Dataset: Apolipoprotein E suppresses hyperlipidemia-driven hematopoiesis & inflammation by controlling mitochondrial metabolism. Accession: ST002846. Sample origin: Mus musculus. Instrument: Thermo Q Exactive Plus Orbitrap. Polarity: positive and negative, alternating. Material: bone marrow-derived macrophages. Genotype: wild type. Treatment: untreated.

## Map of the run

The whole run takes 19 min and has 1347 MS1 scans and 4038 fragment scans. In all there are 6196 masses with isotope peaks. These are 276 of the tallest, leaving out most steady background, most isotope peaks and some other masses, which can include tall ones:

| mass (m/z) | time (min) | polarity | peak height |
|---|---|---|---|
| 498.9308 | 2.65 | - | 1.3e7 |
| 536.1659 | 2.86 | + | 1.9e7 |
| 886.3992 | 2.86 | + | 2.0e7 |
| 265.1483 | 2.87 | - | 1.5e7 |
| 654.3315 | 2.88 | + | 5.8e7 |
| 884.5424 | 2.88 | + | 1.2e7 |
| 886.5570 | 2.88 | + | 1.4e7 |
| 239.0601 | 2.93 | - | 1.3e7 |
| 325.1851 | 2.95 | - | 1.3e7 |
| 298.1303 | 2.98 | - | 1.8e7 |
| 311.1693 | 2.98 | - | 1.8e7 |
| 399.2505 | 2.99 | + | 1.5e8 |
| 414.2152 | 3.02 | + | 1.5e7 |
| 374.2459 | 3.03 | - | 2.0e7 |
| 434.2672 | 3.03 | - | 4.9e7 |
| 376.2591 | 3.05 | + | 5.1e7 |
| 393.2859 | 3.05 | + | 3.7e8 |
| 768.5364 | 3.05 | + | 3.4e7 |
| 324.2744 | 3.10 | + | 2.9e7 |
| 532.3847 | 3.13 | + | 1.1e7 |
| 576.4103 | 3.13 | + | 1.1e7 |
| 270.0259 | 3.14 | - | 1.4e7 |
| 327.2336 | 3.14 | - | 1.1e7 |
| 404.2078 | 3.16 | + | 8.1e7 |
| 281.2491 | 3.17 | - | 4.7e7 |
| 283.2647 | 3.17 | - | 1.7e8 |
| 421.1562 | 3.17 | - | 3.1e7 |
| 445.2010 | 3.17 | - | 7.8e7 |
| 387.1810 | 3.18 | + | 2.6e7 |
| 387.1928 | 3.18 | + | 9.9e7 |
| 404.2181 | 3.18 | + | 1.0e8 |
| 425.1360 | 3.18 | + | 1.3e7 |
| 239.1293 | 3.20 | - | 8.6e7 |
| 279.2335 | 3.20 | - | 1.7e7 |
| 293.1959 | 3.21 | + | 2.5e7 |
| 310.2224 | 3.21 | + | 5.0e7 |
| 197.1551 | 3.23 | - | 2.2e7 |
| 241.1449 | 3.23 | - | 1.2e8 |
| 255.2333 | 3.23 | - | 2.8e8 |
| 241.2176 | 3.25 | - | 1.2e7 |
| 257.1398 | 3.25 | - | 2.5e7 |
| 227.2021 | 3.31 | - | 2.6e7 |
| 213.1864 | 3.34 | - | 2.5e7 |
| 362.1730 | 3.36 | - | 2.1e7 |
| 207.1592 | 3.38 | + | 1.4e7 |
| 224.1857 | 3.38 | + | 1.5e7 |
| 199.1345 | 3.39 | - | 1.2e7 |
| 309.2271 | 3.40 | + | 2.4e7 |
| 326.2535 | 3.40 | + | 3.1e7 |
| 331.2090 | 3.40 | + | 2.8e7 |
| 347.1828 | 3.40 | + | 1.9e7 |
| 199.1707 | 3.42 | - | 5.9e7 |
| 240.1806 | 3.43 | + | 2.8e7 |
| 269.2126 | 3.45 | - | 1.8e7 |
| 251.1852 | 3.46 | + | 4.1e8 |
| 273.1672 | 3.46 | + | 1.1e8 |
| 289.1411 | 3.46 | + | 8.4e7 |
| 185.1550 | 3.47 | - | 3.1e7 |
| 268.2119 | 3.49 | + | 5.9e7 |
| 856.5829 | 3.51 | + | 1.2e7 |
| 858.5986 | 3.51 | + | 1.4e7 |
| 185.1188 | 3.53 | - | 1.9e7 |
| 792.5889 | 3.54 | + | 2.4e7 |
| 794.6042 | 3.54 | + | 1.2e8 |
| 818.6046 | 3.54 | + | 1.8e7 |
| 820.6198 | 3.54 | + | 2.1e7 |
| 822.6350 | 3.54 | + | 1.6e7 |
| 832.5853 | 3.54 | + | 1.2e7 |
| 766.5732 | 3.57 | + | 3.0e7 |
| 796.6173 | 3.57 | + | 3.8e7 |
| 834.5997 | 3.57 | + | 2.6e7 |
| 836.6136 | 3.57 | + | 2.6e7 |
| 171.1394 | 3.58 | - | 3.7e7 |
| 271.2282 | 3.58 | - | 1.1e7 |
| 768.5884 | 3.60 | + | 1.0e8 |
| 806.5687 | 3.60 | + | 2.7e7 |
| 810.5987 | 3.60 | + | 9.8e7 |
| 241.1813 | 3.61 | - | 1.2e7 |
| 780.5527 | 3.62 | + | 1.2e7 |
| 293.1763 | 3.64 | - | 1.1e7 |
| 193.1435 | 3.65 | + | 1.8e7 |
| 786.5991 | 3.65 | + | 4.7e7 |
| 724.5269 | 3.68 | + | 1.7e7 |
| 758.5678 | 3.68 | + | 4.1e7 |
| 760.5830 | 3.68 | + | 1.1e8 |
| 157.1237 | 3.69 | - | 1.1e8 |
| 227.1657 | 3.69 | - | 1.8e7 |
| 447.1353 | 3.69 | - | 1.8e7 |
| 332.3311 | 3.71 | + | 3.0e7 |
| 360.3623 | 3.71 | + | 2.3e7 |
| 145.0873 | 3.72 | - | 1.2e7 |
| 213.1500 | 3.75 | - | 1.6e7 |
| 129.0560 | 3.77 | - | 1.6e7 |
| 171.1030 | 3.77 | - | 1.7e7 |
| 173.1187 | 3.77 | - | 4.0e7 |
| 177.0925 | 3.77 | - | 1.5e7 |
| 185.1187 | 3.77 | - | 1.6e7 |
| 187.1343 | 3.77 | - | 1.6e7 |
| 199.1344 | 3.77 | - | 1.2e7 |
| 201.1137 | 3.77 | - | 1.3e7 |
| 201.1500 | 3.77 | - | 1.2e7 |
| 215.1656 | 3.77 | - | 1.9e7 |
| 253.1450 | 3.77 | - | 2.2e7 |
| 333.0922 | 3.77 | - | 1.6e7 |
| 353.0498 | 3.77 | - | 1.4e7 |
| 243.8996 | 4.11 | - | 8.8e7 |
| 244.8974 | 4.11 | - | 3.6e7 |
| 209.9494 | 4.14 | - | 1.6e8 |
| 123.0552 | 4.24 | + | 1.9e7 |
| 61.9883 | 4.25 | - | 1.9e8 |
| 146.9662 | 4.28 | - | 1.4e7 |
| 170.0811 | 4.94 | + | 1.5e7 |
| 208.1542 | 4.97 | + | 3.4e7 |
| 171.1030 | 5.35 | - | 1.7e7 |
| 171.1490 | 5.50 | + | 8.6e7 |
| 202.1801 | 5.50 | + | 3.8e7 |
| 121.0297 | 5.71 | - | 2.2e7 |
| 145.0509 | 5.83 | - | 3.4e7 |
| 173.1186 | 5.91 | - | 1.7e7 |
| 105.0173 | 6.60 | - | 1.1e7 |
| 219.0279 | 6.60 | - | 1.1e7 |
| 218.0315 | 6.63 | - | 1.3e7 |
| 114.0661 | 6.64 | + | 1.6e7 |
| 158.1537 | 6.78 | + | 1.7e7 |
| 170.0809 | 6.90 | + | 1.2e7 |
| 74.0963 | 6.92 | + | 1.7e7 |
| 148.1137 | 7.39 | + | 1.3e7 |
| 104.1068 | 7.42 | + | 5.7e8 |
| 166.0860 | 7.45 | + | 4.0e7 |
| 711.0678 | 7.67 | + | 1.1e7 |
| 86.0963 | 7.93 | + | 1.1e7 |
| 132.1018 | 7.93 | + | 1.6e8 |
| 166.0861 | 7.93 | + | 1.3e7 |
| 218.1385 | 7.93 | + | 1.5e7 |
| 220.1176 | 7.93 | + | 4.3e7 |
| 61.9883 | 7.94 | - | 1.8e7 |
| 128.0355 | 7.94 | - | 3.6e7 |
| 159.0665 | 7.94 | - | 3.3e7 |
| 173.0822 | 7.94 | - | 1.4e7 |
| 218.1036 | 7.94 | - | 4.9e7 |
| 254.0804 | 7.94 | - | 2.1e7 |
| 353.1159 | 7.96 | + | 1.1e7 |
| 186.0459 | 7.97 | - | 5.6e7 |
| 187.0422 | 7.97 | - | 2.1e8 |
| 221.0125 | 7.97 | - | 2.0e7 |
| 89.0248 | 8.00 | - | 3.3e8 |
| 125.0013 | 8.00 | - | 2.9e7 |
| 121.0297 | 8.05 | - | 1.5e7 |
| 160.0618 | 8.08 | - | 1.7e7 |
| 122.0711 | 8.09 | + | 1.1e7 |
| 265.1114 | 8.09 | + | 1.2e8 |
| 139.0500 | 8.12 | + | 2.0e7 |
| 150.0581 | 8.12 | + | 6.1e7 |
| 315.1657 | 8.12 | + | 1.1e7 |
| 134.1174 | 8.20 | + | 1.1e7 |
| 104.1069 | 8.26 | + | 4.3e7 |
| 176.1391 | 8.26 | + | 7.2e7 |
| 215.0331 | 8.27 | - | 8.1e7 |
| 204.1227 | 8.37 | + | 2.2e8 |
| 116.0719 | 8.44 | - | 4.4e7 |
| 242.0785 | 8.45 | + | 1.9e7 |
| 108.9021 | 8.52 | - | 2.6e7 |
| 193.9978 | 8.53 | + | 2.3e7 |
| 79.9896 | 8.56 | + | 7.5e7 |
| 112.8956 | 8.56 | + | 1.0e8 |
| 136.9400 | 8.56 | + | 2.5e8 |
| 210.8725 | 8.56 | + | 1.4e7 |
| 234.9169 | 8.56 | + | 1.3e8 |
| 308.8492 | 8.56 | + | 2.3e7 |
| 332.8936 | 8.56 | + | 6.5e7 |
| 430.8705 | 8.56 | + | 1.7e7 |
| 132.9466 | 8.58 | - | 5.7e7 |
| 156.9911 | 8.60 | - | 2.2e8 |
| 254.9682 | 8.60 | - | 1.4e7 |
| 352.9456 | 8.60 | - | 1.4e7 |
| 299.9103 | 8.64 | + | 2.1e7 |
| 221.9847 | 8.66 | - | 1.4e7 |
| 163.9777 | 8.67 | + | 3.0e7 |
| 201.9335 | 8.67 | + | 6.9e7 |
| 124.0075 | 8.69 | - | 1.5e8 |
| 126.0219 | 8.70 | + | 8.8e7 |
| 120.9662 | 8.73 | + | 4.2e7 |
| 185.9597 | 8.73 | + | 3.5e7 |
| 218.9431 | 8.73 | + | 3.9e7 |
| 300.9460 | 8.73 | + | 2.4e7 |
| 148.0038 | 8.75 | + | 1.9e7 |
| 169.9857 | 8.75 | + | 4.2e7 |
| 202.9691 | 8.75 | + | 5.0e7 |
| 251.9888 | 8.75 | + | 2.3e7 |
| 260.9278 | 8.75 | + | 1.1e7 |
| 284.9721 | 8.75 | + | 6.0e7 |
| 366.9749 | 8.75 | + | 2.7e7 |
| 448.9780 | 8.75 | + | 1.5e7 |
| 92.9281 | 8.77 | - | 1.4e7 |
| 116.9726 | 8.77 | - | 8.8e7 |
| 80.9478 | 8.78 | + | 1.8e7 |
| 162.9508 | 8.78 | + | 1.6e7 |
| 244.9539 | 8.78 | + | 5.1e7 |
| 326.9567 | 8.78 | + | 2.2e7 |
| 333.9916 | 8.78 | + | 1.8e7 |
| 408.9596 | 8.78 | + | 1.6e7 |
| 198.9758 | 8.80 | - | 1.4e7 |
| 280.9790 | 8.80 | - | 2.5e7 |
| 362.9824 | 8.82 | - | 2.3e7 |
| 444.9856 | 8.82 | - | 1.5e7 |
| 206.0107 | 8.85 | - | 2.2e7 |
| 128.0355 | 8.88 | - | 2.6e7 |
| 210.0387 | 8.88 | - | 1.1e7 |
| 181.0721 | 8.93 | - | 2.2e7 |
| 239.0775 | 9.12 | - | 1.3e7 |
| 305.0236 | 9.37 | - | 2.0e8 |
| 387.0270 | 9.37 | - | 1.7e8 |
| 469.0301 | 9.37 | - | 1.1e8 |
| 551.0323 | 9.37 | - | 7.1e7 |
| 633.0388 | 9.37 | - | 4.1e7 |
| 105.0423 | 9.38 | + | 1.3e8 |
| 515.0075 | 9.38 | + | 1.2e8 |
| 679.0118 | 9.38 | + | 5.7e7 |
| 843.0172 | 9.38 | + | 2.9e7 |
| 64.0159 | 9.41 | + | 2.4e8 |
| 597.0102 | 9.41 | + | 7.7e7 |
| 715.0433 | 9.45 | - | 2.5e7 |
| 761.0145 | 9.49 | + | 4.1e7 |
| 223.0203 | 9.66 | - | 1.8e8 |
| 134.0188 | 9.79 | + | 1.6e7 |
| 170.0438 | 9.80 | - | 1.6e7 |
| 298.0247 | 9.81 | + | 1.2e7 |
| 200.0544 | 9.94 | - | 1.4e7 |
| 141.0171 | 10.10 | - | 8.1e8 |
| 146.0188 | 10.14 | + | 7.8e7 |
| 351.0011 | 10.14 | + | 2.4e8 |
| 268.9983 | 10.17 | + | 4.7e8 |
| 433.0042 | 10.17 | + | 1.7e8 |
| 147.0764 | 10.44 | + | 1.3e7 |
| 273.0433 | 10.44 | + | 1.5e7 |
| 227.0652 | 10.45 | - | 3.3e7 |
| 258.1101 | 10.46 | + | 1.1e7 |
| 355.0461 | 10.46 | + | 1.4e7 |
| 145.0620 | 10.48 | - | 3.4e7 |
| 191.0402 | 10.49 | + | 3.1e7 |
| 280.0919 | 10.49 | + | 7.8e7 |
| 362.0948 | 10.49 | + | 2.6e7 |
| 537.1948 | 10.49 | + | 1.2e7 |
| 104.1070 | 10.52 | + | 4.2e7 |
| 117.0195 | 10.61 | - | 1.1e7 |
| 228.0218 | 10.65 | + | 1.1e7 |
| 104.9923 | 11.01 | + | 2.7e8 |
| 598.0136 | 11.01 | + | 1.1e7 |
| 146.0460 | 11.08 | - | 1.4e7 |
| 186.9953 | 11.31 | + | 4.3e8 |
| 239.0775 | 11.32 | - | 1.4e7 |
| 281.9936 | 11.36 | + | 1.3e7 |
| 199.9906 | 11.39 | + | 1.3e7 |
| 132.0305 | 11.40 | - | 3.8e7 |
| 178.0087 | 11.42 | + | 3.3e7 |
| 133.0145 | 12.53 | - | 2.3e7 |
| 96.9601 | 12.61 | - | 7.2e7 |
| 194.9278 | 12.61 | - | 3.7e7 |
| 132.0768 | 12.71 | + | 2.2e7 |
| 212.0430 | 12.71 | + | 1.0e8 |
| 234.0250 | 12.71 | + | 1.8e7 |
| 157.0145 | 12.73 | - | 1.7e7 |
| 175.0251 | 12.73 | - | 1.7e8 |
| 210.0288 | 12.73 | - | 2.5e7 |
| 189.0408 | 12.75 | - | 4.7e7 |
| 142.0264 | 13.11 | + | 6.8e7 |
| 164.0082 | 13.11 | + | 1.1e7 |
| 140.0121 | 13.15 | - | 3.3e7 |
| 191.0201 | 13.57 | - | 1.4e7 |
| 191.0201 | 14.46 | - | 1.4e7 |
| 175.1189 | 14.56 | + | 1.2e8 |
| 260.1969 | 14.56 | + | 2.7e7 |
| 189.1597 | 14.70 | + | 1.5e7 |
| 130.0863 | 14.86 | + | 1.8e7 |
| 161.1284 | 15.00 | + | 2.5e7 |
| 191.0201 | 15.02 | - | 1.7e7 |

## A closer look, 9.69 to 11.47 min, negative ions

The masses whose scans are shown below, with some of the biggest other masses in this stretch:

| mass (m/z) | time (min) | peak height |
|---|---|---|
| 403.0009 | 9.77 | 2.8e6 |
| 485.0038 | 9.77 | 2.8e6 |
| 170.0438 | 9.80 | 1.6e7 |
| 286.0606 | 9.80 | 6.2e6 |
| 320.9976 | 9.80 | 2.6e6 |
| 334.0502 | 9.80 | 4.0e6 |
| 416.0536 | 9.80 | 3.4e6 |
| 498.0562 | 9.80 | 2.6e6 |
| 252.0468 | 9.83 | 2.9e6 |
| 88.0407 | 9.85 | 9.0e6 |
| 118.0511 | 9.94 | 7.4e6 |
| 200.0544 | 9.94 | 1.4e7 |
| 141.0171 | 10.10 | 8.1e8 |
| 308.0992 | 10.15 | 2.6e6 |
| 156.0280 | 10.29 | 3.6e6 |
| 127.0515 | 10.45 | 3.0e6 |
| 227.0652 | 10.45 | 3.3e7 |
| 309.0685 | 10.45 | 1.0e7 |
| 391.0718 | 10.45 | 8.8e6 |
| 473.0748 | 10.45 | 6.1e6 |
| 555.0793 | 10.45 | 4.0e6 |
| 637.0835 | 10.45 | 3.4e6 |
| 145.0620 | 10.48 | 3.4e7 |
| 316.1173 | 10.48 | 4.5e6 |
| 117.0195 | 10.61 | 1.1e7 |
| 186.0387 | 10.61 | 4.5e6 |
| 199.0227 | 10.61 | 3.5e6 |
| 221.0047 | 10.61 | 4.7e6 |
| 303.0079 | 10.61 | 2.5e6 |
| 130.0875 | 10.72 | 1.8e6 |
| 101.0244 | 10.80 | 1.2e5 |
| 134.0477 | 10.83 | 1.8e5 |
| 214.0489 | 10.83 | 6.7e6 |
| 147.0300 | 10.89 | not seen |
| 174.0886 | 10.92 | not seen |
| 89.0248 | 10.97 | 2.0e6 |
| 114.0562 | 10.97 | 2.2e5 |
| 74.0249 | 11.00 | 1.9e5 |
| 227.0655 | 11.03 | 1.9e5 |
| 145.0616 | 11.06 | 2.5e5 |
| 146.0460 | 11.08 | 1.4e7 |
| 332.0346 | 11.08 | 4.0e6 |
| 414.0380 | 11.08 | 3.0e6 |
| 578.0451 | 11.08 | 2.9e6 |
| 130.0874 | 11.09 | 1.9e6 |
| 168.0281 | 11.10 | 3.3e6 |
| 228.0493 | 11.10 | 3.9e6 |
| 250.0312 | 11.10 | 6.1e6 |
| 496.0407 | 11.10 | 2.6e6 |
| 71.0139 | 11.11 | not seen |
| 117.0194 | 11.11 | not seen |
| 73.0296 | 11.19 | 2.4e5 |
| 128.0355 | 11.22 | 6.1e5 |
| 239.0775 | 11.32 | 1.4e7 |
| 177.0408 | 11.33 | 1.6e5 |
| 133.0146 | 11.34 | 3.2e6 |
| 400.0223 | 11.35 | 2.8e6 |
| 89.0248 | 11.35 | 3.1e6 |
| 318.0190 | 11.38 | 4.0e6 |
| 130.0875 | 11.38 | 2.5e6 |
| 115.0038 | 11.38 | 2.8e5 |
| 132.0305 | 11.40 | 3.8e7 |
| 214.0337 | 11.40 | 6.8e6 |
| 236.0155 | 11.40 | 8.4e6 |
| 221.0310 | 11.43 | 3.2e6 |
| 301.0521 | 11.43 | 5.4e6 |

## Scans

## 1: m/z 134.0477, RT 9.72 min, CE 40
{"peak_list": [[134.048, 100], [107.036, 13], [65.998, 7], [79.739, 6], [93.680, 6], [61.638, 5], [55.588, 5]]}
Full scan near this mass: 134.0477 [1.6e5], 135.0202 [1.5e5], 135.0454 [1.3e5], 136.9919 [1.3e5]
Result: The ion is C5H4N5-.

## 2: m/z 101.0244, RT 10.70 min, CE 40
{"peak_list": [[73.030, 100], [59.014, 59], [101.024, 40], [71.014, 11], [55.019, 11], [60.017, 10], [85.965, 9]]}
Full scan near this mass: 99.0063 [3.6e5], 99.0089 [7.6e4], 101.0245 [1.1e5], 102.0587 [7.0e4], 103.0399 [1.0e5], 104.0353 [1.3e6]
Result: The ion is C4H5O3-. A better scan would help confirm this.
Annotated peaks:
  101.024 C4H5O3- (precursor)
  73.030 C3H5O2- (CO lost)
  71.014 C3H3O2- (CH2O lost)
  59.014 C2H3O2- (C2H2O lost)
  55.019 C3H3O- (CH2O2 lost)

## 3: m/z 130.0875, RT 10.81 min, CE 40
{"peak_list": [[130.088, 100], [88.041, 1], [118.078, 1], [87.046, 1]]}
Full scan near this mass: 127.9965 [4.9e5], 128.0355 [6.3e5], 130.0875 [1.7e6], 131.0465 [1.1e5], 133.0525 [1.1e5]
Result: C6H12NO2-; most likely C6H13NO2 as [M-H]-. No structure assigned.
Annotated peaks:
  130.088 C6H12NO2- (precursor)
  88.041 C3H6NO2- (C3H6 lost)
  87.046 C4H7O2- (C2H5N lost)

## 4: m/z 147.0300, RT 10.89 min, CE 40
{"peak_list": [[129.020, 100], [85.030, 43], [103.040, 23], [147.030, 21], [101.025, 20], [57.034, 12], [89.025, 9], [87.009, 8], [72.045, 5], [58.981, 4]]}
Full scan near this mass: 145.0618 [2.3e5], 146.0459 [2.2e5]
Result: The ion is C5H7O5-. Likely class: Hydroxy acids and derivatives.
Annotated peaks:
  147.030 C5H7O5- (precursor)
  129.020 C5H5O4- (H2O lost)
  103.040 C4H7O3- (CO2 lost)
  101.025 C4H5O3- (CH2O2 lost)
  89.025 C3H5O3- (C2H2O2 lost)
  87.009 C3H3O3- (C2H4O2 lost)
  85.030 C4H5O2- (CH2O3 lost)
  57.034 C3H5O- (C2H2O4 lost)

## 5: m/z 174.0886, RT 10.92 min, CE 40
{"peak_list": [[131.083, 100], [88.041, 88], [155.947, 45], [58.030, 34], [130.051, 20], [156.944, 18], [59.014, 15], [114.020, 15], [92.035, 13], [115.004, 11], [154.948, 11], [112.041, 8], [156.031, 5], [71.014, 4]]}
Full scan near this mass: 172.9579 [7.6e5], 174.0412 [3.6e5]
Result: [M-H]- of C6H13N3O3, probably Citrulline, NC(=O)NCCCC(N)C(=O)O. Likely class: Carboxylic acids and derivatives.
Ranked candidates for C6H13N3O3 [M-H]-:
  Citrulline, NC(=O)NCCCC(N)C(=O)O: 70%
  something else: 30%
Annotated peaks:
  131.083 C5H11N2O2- (HNCO lost)
  130.051 C5H8NO3- (CH4N2 lost)
  114.020 C4H4NO3- (C2H8N2 lost)
  112.041 C5H6NO2- (CH6N2O lost)
  92.035 C2H6NO3- (C4H6N2 lost)
  88.041 C3H6NO2- (C3H6N2O lost)
  71.014 C3H3O2-
  59.014 C2H3O2- acetate or sugar cross-ring ion
  58.030 C2H4NO-

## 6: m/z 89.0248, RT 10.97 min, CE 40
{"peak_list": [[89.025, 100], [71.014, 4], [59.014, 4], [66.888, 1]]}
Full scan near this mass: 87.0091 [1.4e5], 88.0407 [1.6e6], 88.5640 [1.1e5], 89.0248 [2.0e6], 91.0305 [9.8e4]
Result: C3H5O3-; most likely C3H6O3 as [M-H]-. No structure assigned.
Ranked candidates for C3H6O3 [M-H]-:
  Glyceraldehyde, O=CC(O)CO: 34%
  3-(hydroxymethyl)oxiran-2-ol, OCC1OC1O: 12%
  2-(hydroxymethyl)oxiran-2-ol, OCC1(O)CO1: 12%
  something else: 42%
Annotated peaks:
  89.025 C3H5O3- (precursor)
  71.014 C3H3O2- (H2O lost)
  59.014 C2H3O2- (CH2O lost)

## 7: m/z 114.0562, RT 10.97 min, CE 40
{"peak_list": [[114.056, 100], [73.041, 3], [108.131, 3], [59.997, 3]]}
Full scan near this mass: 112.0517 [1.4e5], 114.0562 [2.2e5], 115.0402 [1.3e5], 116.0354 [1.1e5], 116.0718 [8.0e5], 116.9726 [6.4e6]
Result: The ion is C5H8NO2-.

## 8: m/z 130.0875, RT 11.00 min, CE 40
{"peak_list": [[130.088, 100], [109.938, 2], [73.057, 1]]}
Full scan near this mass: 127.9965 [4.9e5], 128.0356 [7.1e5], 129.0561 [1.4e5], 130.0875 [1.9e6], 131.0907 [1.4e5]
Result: The ion is C6H12NO2-. A better scan would help confirm this.

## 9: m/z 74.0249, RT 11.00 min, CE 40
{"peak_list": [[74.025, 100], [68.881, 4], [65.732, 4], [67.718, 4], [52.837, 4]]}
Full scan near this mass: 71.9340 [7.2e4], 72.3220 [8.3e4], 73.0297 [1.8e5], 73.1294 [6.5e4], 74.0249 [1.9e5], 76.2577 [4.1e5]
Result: The ion is C2H4NO2-. Possibly formed in the source.

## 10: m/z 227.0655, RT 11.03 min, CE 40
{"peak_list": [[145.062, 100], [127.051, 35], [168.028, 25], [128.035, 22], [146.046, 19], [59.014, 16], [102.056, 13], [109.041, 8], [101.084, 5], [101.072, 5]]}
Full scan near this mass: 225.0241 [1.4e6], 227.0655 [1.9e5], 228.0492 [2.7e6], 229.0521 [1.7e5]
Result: Fragments with one fitting formula: 128.035 C5H6NO3-, 127.051 C5H7N2O2-, 109.041 C5H5N2O-, 102.056 C4H8NO2-, 59.014 C2H3O2-.

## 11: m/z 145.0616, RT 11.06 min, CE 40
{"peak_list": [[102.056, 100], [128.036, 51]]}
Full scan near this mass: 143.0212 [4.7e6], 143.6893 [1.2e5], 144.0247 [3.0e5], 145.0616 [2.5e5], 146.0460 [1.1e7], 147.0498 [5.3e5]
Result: The ion is C5H9N2O3-.
Annotated peaks:
  128.036 C5H6NO3- (NH3 lost)
  102.056 C4H8NO2- (HNCO lost)

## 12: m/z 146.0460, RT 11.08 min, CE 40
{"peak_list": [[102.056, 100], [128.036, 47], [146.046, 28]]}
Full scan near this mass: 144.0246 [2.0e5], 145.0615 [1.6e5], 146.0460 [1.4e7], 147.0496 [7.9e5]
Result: Tentatively glutamic acid, NC(CCC(=O)O)C(=O)O or a related isomer (C5H9NO4, [M-H]-).
Ranked candidates for C5H9NO4 [M-H]-:
  glutamic acid, NC(CCC(=O)O)C(=O)O: 41%
  threo-beta-Methylaspartic acid, CC(C(=O)O)C(N)C(=O)O: 13%
  5-amino-4-hydroxy-5-oxopentanoic acid, NC(=O)C(O)CCC(=O)O (in silico): 3%
  something else: 43%
Annotated peaks:
  146.046 C5H8NO4- (precursor)
  128.036 C5H6NO3- (H2O lost)
  102.056 C4H8NO2- (CO2 lost)

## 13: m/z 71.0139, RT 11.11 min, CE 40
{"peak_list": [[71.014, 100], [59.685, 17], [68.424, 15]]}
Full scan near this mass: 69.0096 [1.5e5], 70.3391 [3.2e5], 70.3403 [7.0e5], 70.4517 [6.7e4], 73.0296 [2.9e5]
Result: The ion is C3H3O2-. This ion alone may not settle the call.

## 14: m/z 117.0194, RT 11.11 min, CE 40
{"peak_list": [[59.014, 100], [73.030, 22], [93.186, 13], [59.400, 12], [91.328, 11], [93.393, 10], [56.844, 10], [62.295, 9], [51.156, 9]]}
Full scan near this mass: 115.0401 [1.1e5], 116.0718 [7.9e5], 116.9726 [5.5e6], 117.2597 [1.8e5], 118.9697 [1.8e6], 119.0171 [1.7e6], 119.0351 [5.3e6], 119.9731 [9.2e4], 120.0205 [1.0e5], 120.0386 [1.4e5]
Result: The ion is C4H5O4-.
Annotated peaks:
  73.030 C3H5O2- (CO2 lost)
  59.014 C2H3O2- (C2H2O2 lost)

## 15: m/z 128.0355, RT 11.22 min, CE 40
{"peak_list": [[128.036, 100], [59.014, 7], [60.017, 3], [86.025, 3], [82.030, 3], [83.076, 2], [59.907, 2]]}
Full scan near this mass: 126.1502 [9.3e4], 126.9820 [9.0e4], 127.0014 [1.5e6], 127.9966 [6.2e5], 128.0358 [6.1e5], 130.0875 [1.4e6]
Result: Best ion formula, uncertain: C5H6NO3-. The spectrum may be mixed.
Annotated peaks:
  128.036 C5H6NO3- (precursor)
  86.025 C3H4NO2- (C2H2O lost)
  82.030 C4H4NO- (CH2O2 lost)
  59.014 C2H3O2- (C3H3NO lost)

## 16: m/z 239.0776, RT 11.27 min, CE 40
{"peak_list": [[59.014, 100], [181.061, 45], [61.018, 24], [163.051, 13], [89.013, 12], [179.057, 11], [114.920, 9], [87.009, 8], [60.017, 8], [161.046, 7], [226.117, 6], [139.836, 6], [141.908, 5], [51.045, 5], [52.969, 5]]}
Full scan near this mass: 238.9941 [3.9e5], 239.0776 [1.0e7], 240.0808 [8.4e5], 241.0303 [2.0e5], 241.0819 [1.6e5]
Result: The ion is C8H15O8-.
Ranked candidates:
  myo-Inositol, OC1C(O)C(O)C(O)C(O)C1O as [M+CH3COO]-: 38%
  [(2R,3S,4R,5R)-1,2,3,4,5,6-hexahydroxyhexyl] acetate, CC(=O)OC(O)C(O)C(O)C(O)C(O)CO as [M-H]-: 4%
  something else: 58%
Annotated peaks:
  179.057 C6H11O6- (C2H4O2 lost)
  161.046 C6H9O5- (C2H6O3 lost)
  87.009 C3H3O3-
  59.014 C2H3O2-

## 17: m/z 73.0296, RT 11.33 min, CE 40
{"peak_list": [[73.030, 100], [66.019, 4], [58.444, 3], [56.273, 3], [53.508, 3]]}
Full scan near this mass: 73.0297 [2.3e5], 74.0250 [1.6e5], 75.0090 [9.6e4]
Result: The ion is C3H5O2-. A better scan would help confirm this.

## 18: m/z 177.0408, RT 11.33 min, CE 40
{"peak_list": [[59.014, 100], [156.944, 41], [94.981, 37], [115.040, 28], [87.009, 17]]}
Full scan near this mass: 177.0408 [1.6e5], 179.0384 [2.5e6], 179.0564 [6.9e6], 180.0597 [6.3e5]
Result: C6H9O6-; most likely C6H10O6 as [M-H]-. No structure assigned.
Ranked candidates for C6H10O6 [M-H]-:
  3-keto-galactose, O=C1C(O)C(O)OC(CO)C1O: 16%
  6-dehydro-glucose, O=CC1OC(O)C(O)C(O)C1O: 9%
  2-keto-3-deoxy-d-gluconic acid, O=C(O)C(=O)CC(O)C(O)CO: 9%
  something else: 66%
Annotated peaks:
  115.040 C5H7O3- (CH2O3 lost)
  87.009 C3H3O3- (C3H6O3 lost)
  59.014 C2H3O2-

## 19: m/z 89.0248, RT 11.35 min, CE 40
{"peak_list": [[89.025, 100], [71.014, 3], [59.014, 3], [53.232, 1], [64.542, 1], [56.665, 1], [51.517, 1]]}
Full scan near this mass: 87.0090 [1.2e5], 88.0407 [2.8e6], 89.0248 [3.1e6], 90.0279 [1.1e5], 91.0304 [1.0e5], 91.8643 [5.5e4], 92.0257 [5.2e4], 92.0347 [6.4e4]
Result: Tentatively Glyceraldehyde, O=CC(O)CO or a related isomer (C3H6O3, [M-H]-).
Annotated peaks:
  89.025 C3H5O3- (precursor)
  71.014 C3H3O2- (H2O lost)
  59.014 C2H3O2- (CH2O lost)

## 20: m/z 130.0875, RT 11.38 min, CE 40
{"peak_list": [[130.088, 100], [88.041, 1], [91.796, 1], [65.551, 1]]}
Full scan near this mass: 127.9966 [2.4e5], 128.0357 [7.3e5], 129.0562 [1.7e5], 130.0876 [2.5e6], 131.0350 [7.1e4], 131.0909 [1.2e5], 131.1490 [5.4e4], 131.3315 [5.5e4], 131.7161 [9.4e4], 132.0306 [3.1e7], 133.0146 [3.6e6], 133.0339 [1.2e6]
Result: The ion is C6H12NO2-. A better scan would help confirm this.

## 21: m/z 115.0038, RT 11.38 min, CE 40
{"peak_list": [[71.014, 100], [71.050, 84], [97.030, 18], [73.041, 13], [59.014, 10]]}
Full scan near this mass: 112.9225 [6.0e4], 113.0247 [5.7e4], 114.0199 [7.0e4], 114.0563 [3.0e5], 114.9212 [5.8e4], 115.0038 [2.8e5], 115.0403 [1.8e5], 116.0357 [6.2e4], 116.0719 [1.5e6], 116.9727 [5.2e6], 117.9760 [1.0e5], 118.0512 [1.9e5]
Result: C4H3O4-; most likely C4H4O4 as [M-H]-. No structure assigned.

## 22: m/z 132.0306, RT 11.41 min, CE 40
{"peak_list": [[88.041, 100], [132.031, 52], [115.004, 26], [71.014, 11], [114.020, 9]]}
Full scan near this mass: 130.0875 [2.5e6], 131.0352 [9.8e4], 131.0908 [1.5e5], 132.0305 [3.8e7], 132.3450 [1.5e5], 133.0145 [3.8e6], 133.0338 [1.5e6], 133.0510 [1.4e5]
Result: Best structure, with high confidence: Aspartic acid, NC(CC(=O)O)C(=O)O (C4H7NO4, [M-H]-).
Ranked candidates for C4H7NO4 [M-H]-:
  Aspartic acid, NC(CC(=O)O)C(=O)O: 97%
  something else: 3%
Annotated peaks:
  132.031 C4H6NO4- (precursor)
  115.004 C4H3O4- (NH3 lost)
  114.020 C4H4NO3- (H2O lost)
  88.041 C3H6NO2- (CO2 lost)
  71.014 C3H3O2- (CH3NO2 lost)

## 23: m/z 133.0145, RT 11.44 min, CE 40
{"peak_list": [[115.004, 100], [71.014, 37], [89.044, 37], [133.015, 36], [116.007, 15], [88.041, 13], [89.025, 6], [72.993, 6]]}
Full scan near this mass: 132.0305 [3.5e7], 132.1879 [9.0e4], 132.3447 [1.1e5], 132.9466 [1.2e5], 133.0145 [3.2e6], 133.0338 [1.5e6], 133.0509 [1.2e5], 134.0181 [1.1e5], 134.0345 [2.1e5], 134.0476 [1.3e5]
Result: The ion is C4H5O5-.
Annotated peaks:
  133.015 C4H5O5- (precursor)
  115.004 C4H3O4- (H2O lost)
  89.025 C3H5O3- (CO2 lost)
  72.993 C2HO3- (C2H4O2 lost)
  71.014 C3H3O2- (CH2O3 lost)

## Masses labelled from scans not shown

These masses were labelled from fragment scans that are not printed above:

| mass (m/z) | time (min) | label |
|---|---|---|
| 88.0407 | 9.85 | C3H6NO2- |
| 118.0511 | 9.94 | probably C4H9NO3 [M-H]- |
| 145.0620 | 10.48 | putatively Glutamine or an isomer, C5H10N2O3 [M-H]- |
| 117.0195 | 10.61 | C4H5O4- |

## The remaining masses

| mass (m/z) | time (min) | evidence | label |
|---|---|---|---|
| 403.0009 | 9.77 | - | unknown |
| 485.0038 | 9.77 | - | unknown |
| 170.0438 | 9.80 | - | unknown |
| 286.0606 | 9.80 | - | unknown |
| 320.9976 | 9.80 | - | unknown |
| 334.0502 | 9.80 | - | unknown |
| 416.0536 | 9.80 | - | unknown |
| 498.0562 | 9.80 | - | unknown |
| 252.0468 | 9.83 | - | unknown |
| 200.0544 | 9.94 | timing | probably [M-H+CH3COONa]- of the molecule that gives 118.0511 (C4H9NO3) |
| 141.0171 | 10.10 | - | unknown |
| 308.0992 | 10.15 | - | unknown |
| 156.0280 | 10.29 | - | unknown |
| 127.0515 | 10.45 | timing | probably [M-H-H2O]- of the molecule that gives 145.0620 (putatively Glutamine or an isomer) |
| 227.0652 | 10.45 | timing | probably [M-H+CH3COONa]- of the molecule that gives 145.0620 (putatively Glutamine or an isomer) |
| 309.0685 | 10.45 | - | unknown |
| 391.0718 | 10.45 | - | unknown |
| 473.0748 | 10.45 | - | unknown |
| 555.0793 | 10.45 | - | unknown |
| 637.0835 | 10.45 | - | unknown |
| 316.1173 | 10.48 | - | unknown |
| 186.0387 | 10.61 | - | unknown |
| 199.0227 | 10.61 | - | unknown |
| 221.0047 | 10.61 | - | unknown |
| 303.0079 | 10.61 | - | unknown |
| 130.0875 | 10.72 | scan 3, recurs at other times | probably C6H13NO2 [M-H]- (perhaps background, or a peak's tail) |
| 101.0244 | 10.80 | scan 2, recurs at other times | probably C4H5O3- (perhaps background, or a peak's tail) |
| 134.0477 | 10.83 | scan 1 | probably C5H4N5- |
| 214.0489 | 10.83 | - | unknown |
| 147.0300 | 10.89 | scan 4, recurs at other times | C5H7O5- (not in the survey scan, so doubtful) (perhaps background, or a peak's tail) |
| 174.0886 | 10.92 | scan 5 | likely Citrulline, C6H13N3O3 [M-H]- (not in the survey scan, so doubtful) |
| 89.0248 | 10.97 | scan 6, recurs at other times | probably C3H6O3 [M-H]- (perhaps background, or a peak's tail) |
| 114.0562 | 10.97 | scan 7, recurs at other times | probably C5H8NO2- (perhaps background, or a peak's tail) |
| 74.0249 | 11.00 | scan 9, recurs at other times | probably C2H4NO2- (perhaps background, or a peak's tail) |
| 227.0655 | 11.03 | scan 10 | unknown |
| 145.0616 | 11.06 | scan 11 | C5H9N2O3- |
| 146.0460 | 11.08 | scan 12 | tentatively glutamic acid or an isomer, C5H9NO4 [M-H]- |
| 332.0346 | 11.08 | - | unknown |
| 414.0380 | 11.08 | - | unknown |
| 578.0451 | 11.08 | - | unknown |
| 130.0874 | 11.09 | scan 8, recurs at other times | probably C6H12NO2- (perhaps background, or a peak's tail) |
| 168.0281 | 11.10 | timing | probably [M+Na-2H]- of the molecule that gives 146.0460 (tentatively glutamic acid or an isomer) |
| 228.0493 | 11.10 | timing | probably [M-H+CH3COONa]- of the molecule that gives 146.0460 (tentatively glutamic acid or an isomer) |
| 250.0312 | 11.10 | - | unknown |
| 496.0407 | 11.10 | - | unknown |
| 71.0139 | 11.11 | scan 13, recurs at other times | probably C3H3O2- (not in the survey scan, so doubtful) (perhaps background, or a peak's tail) |
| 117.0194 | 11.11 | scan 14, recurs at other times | C4H5O4- (not in the survey scan, so doubtful) (perhaps background, or a peak's tail) |
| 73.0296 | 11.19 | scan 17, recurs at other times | probably C3H5O2- (perhaps background, or a peak's tail) |
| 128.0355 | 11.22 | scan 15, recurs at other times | tentatively C5H6NO3- (the spectrum may be mixed) (perhaps background, or a peak's tail) |
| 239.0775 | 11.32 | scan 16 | C8H15O8- |
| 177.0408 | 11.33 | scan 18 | probably C6H10O6 [M-H]- |
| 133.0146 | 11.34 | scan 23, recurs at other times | C4H5O5- (perhaps background, or a peak's tail) |
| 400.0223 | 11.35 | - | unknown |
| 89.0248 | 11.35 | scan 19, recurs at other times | tentatively Glyceraldehyde or an isomer, C3H6O3 [M-H]- (perhaps background, or a peak's tail) |
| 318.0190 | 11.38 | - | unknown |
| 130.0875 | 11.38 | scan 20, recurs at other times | probably C6H12NO2- (perhaps background, or a peak's tail) |
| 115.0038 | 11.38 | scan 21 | probably C4H4O4 [M-H]- |
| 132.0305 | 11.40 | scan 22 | Aspartic acid, C4H7NO4 [M-H]- |
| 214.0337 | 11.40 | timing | probably [M-H+CH3COONa]- of the molecule that gives 132.0305 (Aspartic acid) |
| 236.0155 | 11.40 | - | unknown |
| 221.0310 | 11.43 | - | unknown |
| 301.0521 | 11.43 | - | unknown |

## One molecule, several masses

- At 9.94 min, 2 masses probably come from one molecule, C4H9NO3: 118.0511 [M-H]- and 200.0544 [M-H+CH3COONa]-.
- At 10.48 min, 3 masses probably come from one molecule, putatively Glutamine or an isomer (C5H10N2O3): 145.0620 [M-H]-, 227.0652 [M-H+CH3COONa]- and 127.0515 [M-H-H2O]-.
- At 11.08 min, 3 masses probably come from one molecule, tentatively glutamic acid or an isomer (C5H9NO4): 146.0460 [M-H]-, 168.0281 [M+Na-2H]- and 228.0493 [M-H+CH3COONa]-.
- At 11.40 min, 2 masses probably come from one molecule, Aspartic acid (C4H7NO4): 132.0305 [M-H]- and 214.0337 [M-H+CH3COONa]-.